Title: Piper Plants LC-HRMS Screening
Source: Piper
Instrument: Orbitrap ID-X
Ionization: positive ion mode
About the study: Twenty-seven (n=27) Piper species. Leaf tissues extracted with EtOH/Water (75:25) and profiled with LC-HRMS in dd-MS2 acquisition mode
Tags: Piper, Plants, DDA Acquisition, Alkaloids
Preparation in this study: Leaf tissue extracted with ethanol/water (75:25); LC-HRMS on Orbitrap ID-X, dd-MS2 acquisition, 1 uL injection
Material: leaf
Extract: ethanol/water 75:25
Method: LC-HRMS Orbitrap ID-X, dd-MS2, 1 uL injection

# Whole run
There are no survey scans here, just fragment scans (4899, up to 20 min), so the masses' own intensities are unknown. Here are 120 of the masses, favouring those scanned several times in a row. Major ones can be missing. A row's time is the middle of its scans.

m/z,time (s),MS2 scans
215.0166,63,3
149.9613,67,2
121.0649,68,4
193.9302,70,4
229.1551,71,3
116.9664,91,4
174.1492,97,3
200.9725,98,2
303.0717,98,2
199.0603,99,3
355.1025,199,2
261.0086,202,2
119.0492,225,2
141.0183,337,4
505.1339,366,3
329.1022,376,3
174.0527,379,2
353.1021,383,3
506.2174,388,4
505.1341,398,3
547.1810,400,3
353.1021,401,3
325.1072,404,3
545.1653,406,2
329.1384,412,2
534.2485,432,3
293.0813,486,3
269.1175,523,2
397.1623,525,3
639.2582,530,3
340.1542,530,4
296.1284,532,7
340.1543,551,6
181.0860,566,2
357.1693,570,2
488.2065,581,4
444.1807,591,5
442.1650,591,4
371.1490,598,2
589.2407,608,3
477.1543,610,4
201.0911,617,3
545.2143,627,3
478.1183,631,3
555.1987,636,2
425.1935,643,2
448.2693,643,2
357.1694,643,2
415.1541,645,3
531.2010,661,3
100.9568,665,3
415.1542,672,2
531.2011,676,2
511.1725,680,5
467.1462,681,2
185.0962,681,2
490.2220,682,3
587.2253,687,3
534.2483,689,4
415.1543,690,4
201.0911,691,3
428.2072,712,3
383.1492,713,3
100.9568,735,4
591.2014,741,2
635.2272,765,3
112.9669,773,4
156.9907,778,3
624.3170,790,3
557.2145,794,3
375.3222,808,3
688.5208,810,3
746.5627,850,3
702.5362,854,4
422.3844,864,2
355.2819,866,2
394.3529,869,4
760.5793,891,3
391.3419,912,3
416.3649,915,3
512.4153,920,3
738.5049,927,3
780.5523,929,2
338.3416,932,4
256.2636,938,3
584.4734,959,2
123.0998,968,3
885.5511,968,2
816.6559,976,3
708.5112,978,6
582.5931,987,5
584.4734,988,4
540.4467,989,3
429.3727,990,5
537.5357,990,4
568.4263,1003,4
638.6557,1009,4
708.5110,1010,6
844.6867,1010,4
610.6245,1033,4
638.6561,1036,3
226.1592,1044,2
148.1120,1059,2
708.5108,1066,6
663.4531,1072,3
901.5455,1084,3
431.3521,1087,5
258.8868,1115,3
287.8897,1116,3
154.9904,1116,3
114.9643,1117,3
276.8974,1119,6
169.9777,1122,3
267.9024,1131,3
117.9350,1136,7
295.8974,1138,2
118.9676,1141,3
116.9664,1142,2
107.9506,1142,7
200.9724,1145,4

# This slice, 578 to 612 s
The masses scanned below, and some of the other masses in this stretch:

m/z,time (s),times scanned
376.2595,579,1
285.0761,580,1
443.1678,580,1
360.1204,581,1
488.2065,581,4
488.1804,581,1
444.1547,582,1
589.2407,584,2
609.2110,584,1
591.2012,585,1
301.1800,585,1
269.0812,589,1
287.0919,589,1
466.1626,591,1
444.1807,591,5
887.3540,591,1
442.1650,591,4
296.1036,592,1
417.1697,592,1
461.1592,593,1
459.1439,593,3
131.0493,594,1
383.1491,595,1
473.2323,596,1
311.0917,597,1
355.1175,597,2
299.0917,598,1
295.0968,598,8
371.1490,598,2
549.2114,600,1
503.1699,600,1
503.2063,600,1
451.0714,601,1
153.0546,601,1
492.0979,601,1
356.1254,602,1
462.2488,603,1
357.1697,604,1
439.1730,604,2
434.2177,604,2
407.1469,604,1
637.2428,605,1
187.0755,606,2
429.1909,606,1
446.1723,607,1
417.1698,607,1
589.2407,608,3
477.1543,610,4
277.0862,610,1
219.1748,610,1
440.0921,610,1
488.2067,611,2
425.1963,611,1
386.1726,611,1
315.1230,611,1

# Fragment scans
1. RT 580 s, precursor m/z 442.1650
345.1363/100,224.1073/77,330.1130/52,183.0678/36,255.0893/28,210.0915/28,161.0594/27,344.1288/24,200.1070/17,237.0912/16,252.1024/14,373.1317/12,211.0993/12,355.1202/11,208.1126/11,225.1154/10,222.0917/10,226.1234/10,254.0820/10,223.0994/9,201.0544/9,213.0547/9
Ranked ion formulas (unconfirmed): C19H28N3O7S+, score 0.22.

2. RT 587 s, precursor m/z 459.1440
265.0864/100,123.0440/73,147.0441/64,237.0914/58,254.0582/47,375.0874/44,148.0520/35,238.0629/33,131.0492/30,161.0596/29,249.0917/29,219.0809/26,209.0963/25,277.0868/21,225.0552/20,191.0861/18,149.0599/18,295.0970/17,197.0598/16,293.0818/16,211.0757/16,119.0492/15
Ion C27H23O7+, likely [M+H]+ of C27H22O7; structure open. Confidence 0.79.
Assigned peaks: 295.0970 = C18H15O4+ | 265.0864 = C17H13O3+ | 249.0917 = C17H13O2+ | 238.0629 = C15H10O3+• | 237.0914 = C16H13O2+ | 225.0552 = C14H9O3+ | 219.0809 = C16H11O+ | 211.0757 = C14H11O2+ | 209.0963 = C15H13O+ | 197.0598 = C13H9O2+ | 191.0861 = C15H11+ | 161.0596 = C10H9O2+ | 149.0599 = C9H9O2+ | 148.0520 = C9H8O2+• | 147.0441 = C9H7O2+ | 131.0492 = C9H7O+ | 123.0440 = C7H7O2+ | 119.0492 = C8H7O+

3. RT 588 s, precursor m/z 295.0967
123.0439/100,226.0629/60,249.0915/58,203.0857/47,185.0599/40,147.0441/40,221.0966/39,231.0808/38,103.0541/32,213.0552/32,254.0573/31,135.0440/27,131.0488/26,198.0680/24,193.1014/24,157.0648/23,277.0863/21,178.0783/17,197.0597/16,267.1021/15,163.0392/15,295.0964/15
The ion is C18H15O4+. Confidence 1.00.
Assigned peaks: 295.0964 = C18H15O4+ (precursor) | 277.0863 = C18H13O3+ (loss of H2O) | 267.1021 = C17H15O3+ (loss of CO) | 254.0573 = C15H10O4+• | 249.0915 = C17H13O2+ (loss of CH2O2) | 231.0808 = C17H11O+ (loss of CH2O2 + H2O) | 226.0629 = C14H10O3+• | 221.0966 = C16H13O+ (loss of C2H2O3) | 213.0552 = C13H9O3+ (loss of C5H6O) | 203.0857 = C16H11+ (loss of C2H4O4) | 198.0680 = C13H10O2+• | 197.0597 = C13H9O2+ (loss of C5H6O2) | 193.1014 = C15H13+ | 185.0599 = C12H9O2+ | 178.0783 = C14H10+• | 163.0392 = C9H7O3+ | 157.0648 = C11H9O+ | 147.0441 = C9H7O2+ | 135.0440 = C8H7O2+ | 131.0488 = C9H7O+ | 123.0439 = C7H7O2+ | 103.0541 = C8H7+

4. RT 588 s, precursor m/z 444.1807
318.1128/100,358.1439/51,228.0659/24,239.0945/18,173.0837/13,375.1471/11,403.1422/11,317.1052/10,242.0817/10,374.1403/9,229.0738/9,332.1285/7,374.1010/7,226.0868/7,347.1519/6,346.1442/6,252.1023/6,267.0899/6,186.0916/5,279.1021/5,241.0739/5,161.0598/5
Ranked ion formulas (unconfirmed): C27H26NO5+, score 0.82. Under C27H26NO5+: assigned ions: 374.1010 C22H16NO5+, 358.1439 C23H20NO3+, 346.1442 C22H20NO3+, 332.1285 C21H18NO3+, 318.1128 C20H16NO3+, 279.1021 C18H15O3+, 252.1023 C16H14NO2+, 242.0817 C14H12NO3+, 228.0659 C13H10NO3+, 226.0868 C14H12NO2+, 186.0916 C12H12NO+, 161.0598 C10H9O2+.

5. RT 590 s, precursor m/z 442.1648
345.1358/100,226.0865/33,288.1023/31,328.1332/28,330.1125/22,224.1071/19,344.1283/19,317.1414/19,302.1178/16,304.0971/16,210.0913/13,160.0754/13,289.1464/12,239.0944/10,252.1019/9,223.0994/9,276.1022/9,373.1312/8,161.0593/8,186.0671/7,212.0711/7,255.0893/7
Ranked ion formulas (unconfirmed): C27H24NO5+, score 0.86. Under C27H24NO5+: fragment formulas: 344.1283 C22H18NO3+, 330.1125 C21H16NO3+, 328.1332 C22H18NO2+, 304.0971 C19H14NO3+, 302.1178 C20H16NO2+, 288.1023 C19H14NO2+, 276.1022 C18H14NO2+, 252.1019 C16H14NO2+, 226.0865 C14H12NO2+, 224.1071 C15H14NO+, 212.0711 C13H10NO2+, 210.0913 C14H12NO+, 161.0593 C10H9O2+, 160.0754 C10H10NO+.

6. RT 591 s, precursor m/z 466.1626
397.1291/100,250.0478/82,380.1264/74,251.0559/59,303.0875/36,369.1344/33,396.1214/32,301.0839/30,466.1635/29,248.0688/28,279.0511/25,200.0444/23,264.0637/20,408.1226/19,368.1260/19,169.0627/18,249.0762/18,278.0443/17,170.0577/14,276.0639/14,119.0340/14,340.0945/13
By mass alone: 119.0340 C4H7O4+.

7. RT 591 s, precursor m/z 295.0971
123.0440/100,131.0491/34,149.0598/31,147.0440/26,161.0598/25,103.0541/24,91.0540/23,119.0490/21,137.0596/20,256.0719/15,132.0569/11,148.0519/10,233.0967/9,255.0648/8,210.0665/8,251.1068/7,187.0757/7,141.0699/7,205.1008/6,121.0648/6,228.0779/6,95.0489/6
The ion is C18H15O4+. Confidence 0.96.
Assigned peaks: 256.0719 = C15H12O4+• | 255.0648 = C15H11O4+ (loss of C3H4) | 251.1068 = C17H15O2+ (loss of CO2) | 233.0967 = C17H13O+ (loss of CH2O3) | 205.1008 = C16H13+ (loss of C2H2O4) | 187.0757 = C12H11O2+ | 161.0598 = C10H9O2+ | 149.0598 = C9H9O2+ | 148.0519 = C9H8O2+• | 147.0440 = C9H7O2+ | 141.0699 = C11H9+ | 137.0596 = C8H9O2+ | 132.0569 = C9H8O+• | 131.0491 = C9H7O+ | 123.0440 = C7H7O2+ | 121.0648 = C8H9O+ | 119.0490 = C8H7O+ | 103.0541 = C8H7+ | 95.0489 = C6H7O+ | 91.0540 = C7H7+

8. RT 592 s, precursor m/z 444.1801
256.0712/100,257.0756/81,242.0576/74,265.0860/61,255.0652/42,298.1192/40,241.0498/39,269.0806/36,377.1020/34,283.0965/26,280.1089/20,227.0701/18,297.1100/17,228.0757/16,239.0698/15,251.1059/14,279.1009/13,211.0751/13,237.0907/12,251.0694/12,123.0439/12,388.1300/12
Ranked ion formulas (unconfirmed): C19H30N3O7S+, score 0.27. By mass alone: 123.0439 C7H7O2+.

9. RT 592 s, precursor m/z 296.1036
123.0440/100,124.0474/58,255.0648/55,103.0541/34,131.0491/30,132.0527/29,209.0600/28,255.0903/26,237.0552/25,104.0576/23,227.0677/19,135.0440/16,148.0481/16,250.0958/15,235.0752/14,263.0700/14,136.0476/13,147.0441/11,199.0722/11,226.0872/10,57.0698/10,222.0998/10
By mass alone: 123.0440 C7H7O2+, 103.0541 C8H7+, 57.0698 C4H9+.

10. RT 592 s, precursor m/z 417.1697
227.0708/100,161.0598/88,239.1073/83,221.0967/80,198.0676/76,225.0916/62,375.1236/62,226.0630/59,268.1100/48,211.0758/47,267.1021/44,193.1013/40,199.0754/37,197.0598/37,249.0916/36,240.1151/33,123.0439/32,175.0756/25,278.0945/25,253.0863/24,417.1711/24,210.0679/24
Ion C26H25O5+, likely [M+H]+ of C26H24O5; structure open. Confidence 0.92.
Assigned peaks: 417.1711 = C26H25O5+ (precursor) | 375.1236 = C23H19O5+ (loss of C3H6) | 268.1100 = C17H16O3+• | 267.1021 = C17H15O3+ | 253.0863 = C16H13O3+ | 249.0916 = C17H13O2+ | 240.1151 = C16H16O2+• | 239.1073 = C16H15O2+ | 227.0708 = C14H11O3+ | 226.0630 = C14H10O3+• | 225.0916 = C15H13O2+ | 221.0967 = C16H13O+ | 211.0758 = C14H11O2+ | 210.0679 = C14H10O2+• | 199.0754 = C13H11O2+ | 198.0676 = C13H10O2+• | 197.0598 = C13H9O2+ | 193.1013 = C15H13+ | 175.0756 = C11H11O2+ | 161.0598 = C10H9O2+ | 123.0439 = C7H7O2+

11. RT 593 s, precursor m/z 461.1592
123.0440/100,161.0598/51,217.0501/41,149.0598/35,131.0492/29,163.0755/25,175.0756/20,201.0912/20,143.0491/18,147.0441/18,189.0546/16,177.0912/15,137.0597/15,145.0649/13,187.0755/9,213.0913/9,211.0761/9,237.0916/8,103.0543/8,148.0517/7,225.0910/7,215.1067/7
Ion C27H25O7+, likely [M+H]+ of C27H24O7; structure open. Confidence 0.78.
Assigned peaks: 237.0916 = C16H13O2+ | 225.0910 = C15H13O2+ | 217.0501 = C12H9O4+ | 215.1067 = C14H15O2+ | 213.0913 = C14H13O2+ | 211.0761 = C14H11O2+ | 201.0912 = C13H13O2+ | 189.0546 = C11H9O3+ | 187.0755 = C12H11O2+ | 177.0912 = C11H13O2+ | 175.0756 = C11H11O2+ | 163.0755 = C10H11O2+ | 161.0598 = C10H9O2+ | 149.0598 = C9H9O2+ | 147.0441 = C9H7O2+ | 145.0649 = C10H9O+ | 143.0491 = C10H7O+ | 137.0597 = C8H9O2+ | 131.0492 = C9H7O+ | 123.0440 = C7H7O2+ | 103.0543 = C8H7+

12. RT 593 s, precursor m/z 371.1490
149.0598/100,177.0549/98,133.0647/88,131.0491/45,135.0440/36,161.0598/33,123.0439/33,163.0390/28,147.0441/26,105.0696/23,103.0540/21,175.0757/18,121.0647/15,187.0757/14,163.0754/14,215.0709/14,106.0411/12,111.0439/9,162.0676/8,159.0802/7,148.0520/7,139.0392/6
The ion is C21H23O6+. Confidence 0.97.
Assigned peaks: 215.0709 = C13H11O3+ | 187.0757 = C12H11O2+ | 177.0549 = C10H9O3+ | 175.0757 = C11H11O2+ | 163.0754 = C10H11O2+ | 163.0390 = C9H7O3+ | 161.0598 = C10H9O2+ | 159.0802 = C11H11O+ | 149.0598 = C9H9O2+ | 147.0441 = C9H7O2+ | 139.0392 = C7H7O3+ | 135.0440 = C8H7O2+ | 133.0647 = C9H9O+ | 131.0491 = C9H7O+ | 123.0439 = C7H7O2+ | 121.0647 = C8H9O+ | 111.0439 = C6H7O2+ | 106.0411 = C7H6O+• | 105.0696 = C8H9+ | 103.0540 = C8H7+

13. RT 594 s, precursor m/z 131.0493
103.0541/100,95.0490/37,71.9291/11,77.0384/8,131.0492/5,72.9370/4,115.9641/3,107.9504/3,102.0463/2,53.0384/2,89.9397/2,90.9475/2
The ion is C9H7O+. Confidence 1.00.
Assigned peaks: 131.0492 = C9H7O+ (precursor) | 103.0541 = C8H7+ (loss of CO) | 77.0384 = C6H5+ (loss of C3H2O)

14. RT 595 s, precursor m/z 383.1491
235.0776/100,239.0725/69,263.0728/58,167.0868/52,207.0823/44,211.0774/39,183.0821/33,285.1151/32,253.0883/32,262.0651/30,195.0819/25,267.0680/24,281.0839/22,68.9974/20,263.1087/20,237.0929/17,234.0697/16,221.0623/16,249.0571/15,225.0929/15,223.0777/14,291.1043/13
The ion is C22H23O6+. A better scan would help confirm this.

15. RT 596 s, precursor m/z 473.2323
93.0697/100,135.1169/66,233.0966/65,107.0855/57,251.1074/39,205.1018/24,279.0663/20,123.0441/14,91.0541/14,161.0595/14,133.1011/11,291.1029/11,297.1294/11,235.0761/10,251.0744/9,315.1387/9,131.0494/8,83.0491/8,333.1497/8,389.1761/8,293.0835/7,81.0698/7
Best ion formula, uncertain: C30H33O5+. Confidence 0.60.
Assigned peaks: 315.1387 = C22H19O2+ | 233.0966 = C17H13O+ | 205.1018 = C16H13+ | 161.0595 = C10H9O2+ | 135.1169 = C10H15+ | 133.1011 = C10H13+ | 131.0494 = C9H7O+ | 123.0441 = C7H7O2+ | 107.0855 = C8H11+ | 93.0697 = C7H9+ | 91.0541 = C7H7+ | 83.0491 = C5H7O+ | 81.0698 = C6H9+
Possible structures for C30H32O5 [M+H]+ (probability): O=C(O)c1ccc2cc(-c3ccc(OCC(O)CO)c(C45CC6CC(CC(C6)C4)C5)c3)ccc2c1: 0.12 | CC(=O)OCCCOc1ccc(C#Cc2ccccc2C(=O)O)cc1C12CC3CC(CC(C3)C1)C2: 0.07 | CC(=O)OCCCOc1ccc(C(=O)O)c(C#Cc2ccccc2)c1C12CC3CC(CC(C3)C1)C2: 0.05 | CC(=O)OCCCOc1ccc(C#COC(=O)c2ccccc2)cc1C12CC3CC(CC(C3)C1)C2: 0.03 | something else: 0.73

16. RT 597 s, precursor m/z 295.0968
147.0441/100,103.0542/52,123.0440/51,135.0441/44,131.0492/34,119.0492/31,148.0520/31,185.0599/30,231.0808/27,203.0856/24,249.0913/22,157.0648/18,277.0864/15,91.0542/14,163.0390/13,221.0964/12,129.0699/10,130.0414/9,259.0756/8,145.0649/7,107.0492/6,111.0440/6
The ion is C18H15O4+. Confidence 0.99.
Assigned peaks: 277.0864 = C18H13O3+ (loss of H2O) | 259.0756 = C18H11O2+ (loss of 2 H2O) | 249.0913 = C17H13O2+ (loss of CH2O2) | 231.0808 = C17H11O+ (loss of CH2O2 + H2O) | 221.0964 = C16H13O+ (loss of C2H2O3) | 203.0856 = C16H11+ (loss of C2H4O4) | 185.0599 = C12H9O2+ | 163.0390 = C9H7O3+ | 157.0648 = C11H9O+ | 148.0520 = C9H8O2+• | 147.0441 = C9H7O2+ | 145.0649 = C10H9O+ | 135.0441 = C8H7O2+ | 131.0492 = C9H7O+ | 129.0699 = C10H9+ | 123.0440 = C7H7O2+ | 119.0492 = C8H7O+ | 111.0440 = C6H7O2+ | 107.0492 = C7H7O+ | 103.0542 = C8H7+ | 91.0542 = C7H7+

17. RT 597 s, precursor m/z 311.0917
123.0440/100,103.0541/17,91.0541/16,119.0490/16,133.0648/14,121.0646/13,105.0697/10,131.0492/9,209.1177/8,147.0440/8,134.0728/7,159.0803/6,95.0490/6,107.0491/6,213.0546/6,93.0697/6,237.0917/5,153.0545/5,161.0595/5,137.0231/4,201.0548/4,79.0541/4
The ion is C18H15O5+. Confidence 0.99.
Assigned peaks: 213.0546 = C13H9O3+ (loss of C5H6O2) | 201.0548 = C12H9O3+ | 161.0595 = C10H9O2+ | 159.0803 = C11H11O+ | 153.0545 = C8H9O3+ | 147.0440 = C9H7O2+ | 137.0231 = C7H5O3+ | 133.0648 = C9H9O+ | 131.0492 = C9H7O+ | 123.0440 = C7H7O2+ | 121.0646 = C8H9O+ | 119.0490 = C8H7O+ | 107.0491 = C7H7O+ | 105.0697 = C8H9+ | 103.0541 = C8H7+ | 95.0490 = C6H7O+ | 93.0697 = C7H9+ | 91.0541 = C7H7+ | 79.0541 = C6H7+

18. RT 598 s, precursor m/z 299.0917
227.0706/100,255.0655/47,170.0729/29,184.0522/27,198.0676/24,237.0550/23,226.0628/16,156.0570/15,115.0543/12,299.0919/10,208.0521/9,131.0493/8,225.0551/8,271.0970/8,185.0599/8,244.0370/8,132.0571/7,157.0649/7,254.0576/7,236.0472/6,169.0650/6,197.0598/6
The ion is C17H15O5+. Confidence 1.00.
Assigned peaks: 299.0919 = C17H15O5+ (precursor) | 271.0970 = C16H15O4+ (loss of CO) | 255.0655 = C15H11O4+ (loss of C2H4O) | 237.0550 = C15H9O3+ (loss of C2H6O2) | 227.0706 = C14H11O3+ (loss of C3H4O2) | 226.0628 = C14H10O3+• | 225.0551 = C14H9O3+ (loss of C3H6O2) | 198.0676 = C13H10O2+• | 197.0598 = C13H9O2+ | 185.0599 = C12H9O2+ | 184.0522 = C12H8O2+• | 170.0729 = C12H10O+• | 169.0650 = C12H9O+ | 157.0649 = C11H9O+ | 156.0570 = C11H8O+• | 131.0493 = C9H7O+ | 115.0543 = C9H7+

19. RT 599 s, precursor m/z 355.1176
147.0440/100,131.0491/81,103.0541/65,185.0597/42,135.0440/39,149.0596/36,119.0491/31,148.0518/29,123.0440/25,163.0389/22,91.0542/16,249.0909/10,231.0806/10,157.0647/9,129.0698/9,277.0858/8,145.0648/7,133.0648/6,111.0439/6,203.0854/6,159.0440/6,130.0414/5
The ion is C20H19O6+. Confidence 0.93.
Assigned peaks: 277.0858 = C18H13O3+ (loss of C2H6O3) | 249.0909 = C17H13O2+ | 231.0806 = C17H11O+ | 203.0854 = C16H11+ | 185.0597 = C12H9O2+ | 163.0389 = C9H7O3+ | 159.0440 = C10H7O2+ | 157.0647 = C11H9O+ | 149.0596 = C9H9O2+ | 148.0518 = C9H8O2+• | 147.0440 = C9H7O2+ | 145.0648 = C10H9O+ | 135.0440 = C8H7O2+ | 133.0648 = C9H9O+ | 131.0491 = C9H7O+ | 129.0698 = C10H9+ | 123.0440 = C7H7O2+ | 119.0491 = C8H7O+ | 111.0439 = C6H7O2+ | 103.0541 = C8H7+ | 91.0542 = C7H7+

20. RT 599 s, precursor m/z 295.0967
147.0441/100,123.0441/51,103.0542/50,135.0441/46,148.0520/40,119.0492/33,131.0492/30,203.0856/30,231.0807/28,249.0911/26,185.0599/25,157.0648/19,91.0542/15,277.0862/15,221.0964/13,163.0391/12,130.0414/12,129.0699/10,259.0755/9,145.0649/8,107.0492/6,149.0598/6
The ion is C18H15O4+. Confidence 0.99.
Assigned peaks: 277.0862 = C18H13O3+ (loss of H2O) | 259.0755 = C18H11O2+ (loss of 2 H2O) | 249.0911 = C17H13O2+ (loss of CH2O2) | 231.0807 = C17H11O+ (loss of CH2O2 + H2O) | 221.0964 = C16H13O+ (loss of C2H2O3) | 203.0856 = C16H11+ (loss of C2H4O4) | 185.0599 = C12H9O2+ | 163.0391 = C9H7O3+ | 157.0648 = C11H9O+ | 149.0598 = C9H9O2+ | 148.0520 = C9H8O2+• | 147.0441 = C9H7O2+ | 145.0649 = C10H9O+ | 135.0441 = C8H7O2+ | 131.0492 = C9H7O+ | 130.0414 = C9H6O+• | 129.0699 = C10H9+ | 123.0441 = C7H7O2+ | 119.0492 = C8H7O+ | 107.0492 = C7H7O+ | 103.0542 = C8H7+ | 91.0542 = C7H7+

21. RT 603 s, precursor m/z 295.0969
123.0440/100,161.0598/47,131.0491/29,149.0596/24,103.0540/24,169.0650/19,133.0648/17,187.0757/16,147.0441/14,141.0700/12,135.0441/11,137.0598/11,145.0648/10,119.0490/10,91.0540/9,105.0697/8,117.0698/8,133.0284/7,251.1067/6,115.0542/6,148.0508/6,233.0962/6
The ion is C18H15O4+. Confidence 0.96.
Assigned peaks: 251.1067 = C17H15O2+ (loss of CO2) | 233.0962 = C17H13O+ (loss of CH2O3) | 187.0757 = C12H11O2+ | 169.0650 = C12H9O+ | 161.0598 = C10H9O2+ | 149.0596 = C9H9O2+ | 147.0441 = C9H7O2+ | 145.0648 = C10H9O+ | 141.0700 = C11H9+ | 137.0598 = C8H9O2+ | 135.0441 = C8H7O2+ | 133.0648 = C9H9O+ | 133.0284 = C8H5O2+ | 131.0491 = C9H7O+ | 123.0440 = C7H7O2+ | 119.0490 = C8H7O+ | 117.0698 = C9H9+ | 115.0542 = C9H7+ | 105.0697 = C8H9+ | 103.0540 = C8H7+ | 91.0540 = C7H7+

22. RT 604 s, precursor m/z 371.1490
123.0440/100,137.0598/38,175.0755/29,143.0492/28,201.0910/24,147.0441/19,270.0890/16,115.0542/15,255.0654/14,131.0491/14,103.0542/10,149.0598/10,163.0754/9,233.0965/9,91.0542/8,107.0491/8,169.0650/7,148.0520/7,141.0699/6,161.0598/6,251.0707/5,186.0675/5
The ion is C21H23O6+. Confidence 0.92.
Assigned peaks: 270.0890 = C16H14O4+• | 255.0654 = C15H11O4+ | 251.0707 = C16H11O3+ | 233.0965 = C17H13O+ | 201.0910 = C13H13O2+ | 175.0755 = C11H11O2+ | 169.0650 = C12H9O+ | 163.0754 = C10H11O2+ | 161.0598 = C10H9O2+ | 149.0598 = C9H9O2+ | 147.0441 = C9H7O2+ | 143.0492 = C10H7O+ | 141.0699 = C11H9+ | 137.0598 = C8H9O2+ | 131.0491 = C9H7O+ | 123.0440 = C7H7O2+ | 115.0542 = C9H7+ | 107.0491 = C7H7O+ | 103.0542 = C8H7+ | 91.0542 = C7H7+

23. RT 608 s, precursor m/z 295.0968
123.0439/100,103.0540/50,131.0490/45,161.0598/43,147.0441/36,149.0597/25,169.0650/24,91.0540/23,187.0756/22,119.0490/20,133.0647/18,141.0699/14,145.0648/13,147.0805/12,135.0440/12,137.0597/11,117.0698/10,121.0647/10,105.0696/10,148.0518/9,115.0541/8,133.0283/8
The ion is C18H15O4+. May be an in-source fragment. Confidence 0.96.
Assigned peaks: 187.0756 = C12H11O2+ | 169.0650 = C12H9O+ | 161.0598 = C10H9O2+ | 149.0597 = C9H9O2+ | 147.0805 = C10H11O+ | 147.0441 = C9H7O2+ | 145.0648 = C10H9O+ | 141.0699 = C11H9+ | 137.0597 = C8H9O2+ | 135.0440 = C8H7O2+ | 133.0647 = C9H9O+ | 133.0283 = C8H5O2+ | 131.0490 = C9H7O+ | 123.0439 = C7H7O2+ | 121.0647 = C8H9O+ | 119.0490 = C8H7O+ | 117.0698 = C9H9+ | 115.0541 = C9H7+ | 105.0696 = C8H9+ | 103.0540 = C8H7+ | 91.0540 = C7H7+

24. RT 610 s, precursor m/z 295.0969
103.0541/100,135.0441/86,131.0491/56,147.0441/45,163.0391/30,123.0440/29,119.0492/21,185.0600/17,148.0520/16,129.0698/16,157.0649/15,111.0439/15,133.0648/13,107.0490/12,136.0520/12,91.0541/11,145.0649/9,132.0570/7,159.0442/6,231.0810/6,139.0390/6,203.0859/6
The ion is C18H15O4+. May be an in-source fragment. Confidence 0.99.
Assigned peaks: 231.0810 = C17H11O+ (loss of CH2O2 + H2O) | 203.0859 = C16H11+ (loss of C2H4O4) | 185.0600 = C12H9O2+ | 163.0391 = C9H7O3+ | 159.0442 = C10H7O2+ | 157.0649 = C11H9O+ | 148.0520 = C9H8O2+• | 147.0441 = C9H7O2+ | 145.0649 = C10H9O+ | 139.0390 = C7H7O3+ | 136.0520 = C8H8O2+• | 135.0441 = C8H7O2+ | 133.0648 = C9H9O+ | 131.0491 = C9H7O+ | 129.0698 = C10H9+ | 123.0440 = C7H7O2+ | 119.0492 = C8H7O+ | 111.0439 = C6H7O2+ | 107.0490 = C7H7O+ | 103.0541 = C8H7+ | 91.0541 = C7H7+

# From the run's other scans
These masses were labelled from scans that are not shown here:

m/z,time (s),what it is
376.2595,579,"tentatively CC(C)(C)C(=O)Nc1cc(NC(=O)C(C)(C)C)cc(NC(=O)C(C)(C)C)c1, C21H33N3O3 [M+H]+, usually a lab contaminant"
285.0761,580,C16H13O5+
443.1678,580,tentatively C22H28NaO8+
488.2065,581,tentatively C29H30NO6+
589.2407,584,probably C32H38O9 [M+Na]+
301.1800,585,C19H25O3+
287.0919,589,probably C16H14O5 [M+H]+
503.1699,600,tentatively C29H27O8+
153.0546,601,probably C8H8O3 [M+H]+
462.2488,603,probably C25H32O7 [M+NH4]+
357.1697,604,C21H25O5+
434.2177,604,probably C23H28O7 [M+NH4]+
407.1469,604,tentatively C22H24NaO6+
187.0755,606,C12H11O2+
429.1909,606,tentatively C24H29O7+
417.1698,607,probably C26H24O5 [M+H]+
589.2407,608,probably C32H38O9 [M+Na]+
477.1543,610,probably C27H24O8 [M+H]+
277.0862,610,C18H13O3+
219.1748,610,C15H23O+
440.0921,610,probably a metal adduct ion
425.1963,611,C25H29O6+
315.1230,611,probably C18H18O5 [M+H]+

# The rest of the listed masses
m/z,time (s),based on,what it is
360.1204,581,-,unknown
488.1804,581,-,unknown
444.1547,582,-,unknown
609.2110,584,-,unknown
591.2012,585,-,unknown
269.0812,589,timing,probably [M+H-H2O]+ of the molecule that gives 287.0919 (C16H14O5)
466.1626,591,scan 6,unknown
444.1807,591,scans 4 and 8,unknown
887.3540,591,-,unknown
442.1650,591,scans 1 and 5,unknown
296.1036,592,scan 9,unknown
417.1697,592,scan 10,probably C26H24O5 [M+H]+
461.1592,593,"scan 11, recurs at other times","probably C27H24O7 [M+H]+ (perhaps background, or a peak's tail)"
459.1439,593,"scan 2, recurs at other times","probably C27H22O7 [M+H]+ (perhaps background, or a peak's tail)"
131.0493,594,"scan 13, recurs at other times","C9H7O+ (perhaps background, or a peak's tail)"
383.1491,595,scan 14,probably C22H23O6+
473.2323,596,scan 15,tentatively C30H33O5+
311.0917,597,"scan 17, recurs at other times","C18H15O5+ (perhaps background, or a peak's tail)"
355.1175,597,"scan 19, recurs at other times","C20H19O6+ (perhaps background, or a peak's tail)"
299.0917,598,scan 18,C17H15O5+
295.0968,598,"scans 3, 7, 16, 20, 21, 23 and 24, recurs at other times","C18H15O4+ (perhaps background, or a peak's tail)"
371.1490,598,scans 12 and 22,C21H23O6+
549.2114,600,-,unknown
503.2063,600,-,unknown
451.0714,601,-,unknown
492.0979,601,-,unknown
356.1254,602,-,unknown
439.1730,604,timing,probably [M+Na]+ of the molecule that gives 434.2177 (C23H28O7)
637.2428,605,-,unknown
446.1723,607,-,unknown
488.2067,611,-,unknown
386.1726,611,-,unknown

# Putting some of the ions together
- At 589 s, 2 masses probably come from one molecule, C16H14O5: 287.0919 [M+H]+ and 269.0812 [M+H-H2O]+.
- At 604 s, 2 masses probably come from one molecule, C23H28O7: 434.2177 [M+NH4]+ and 439.1730 [M+Na]+.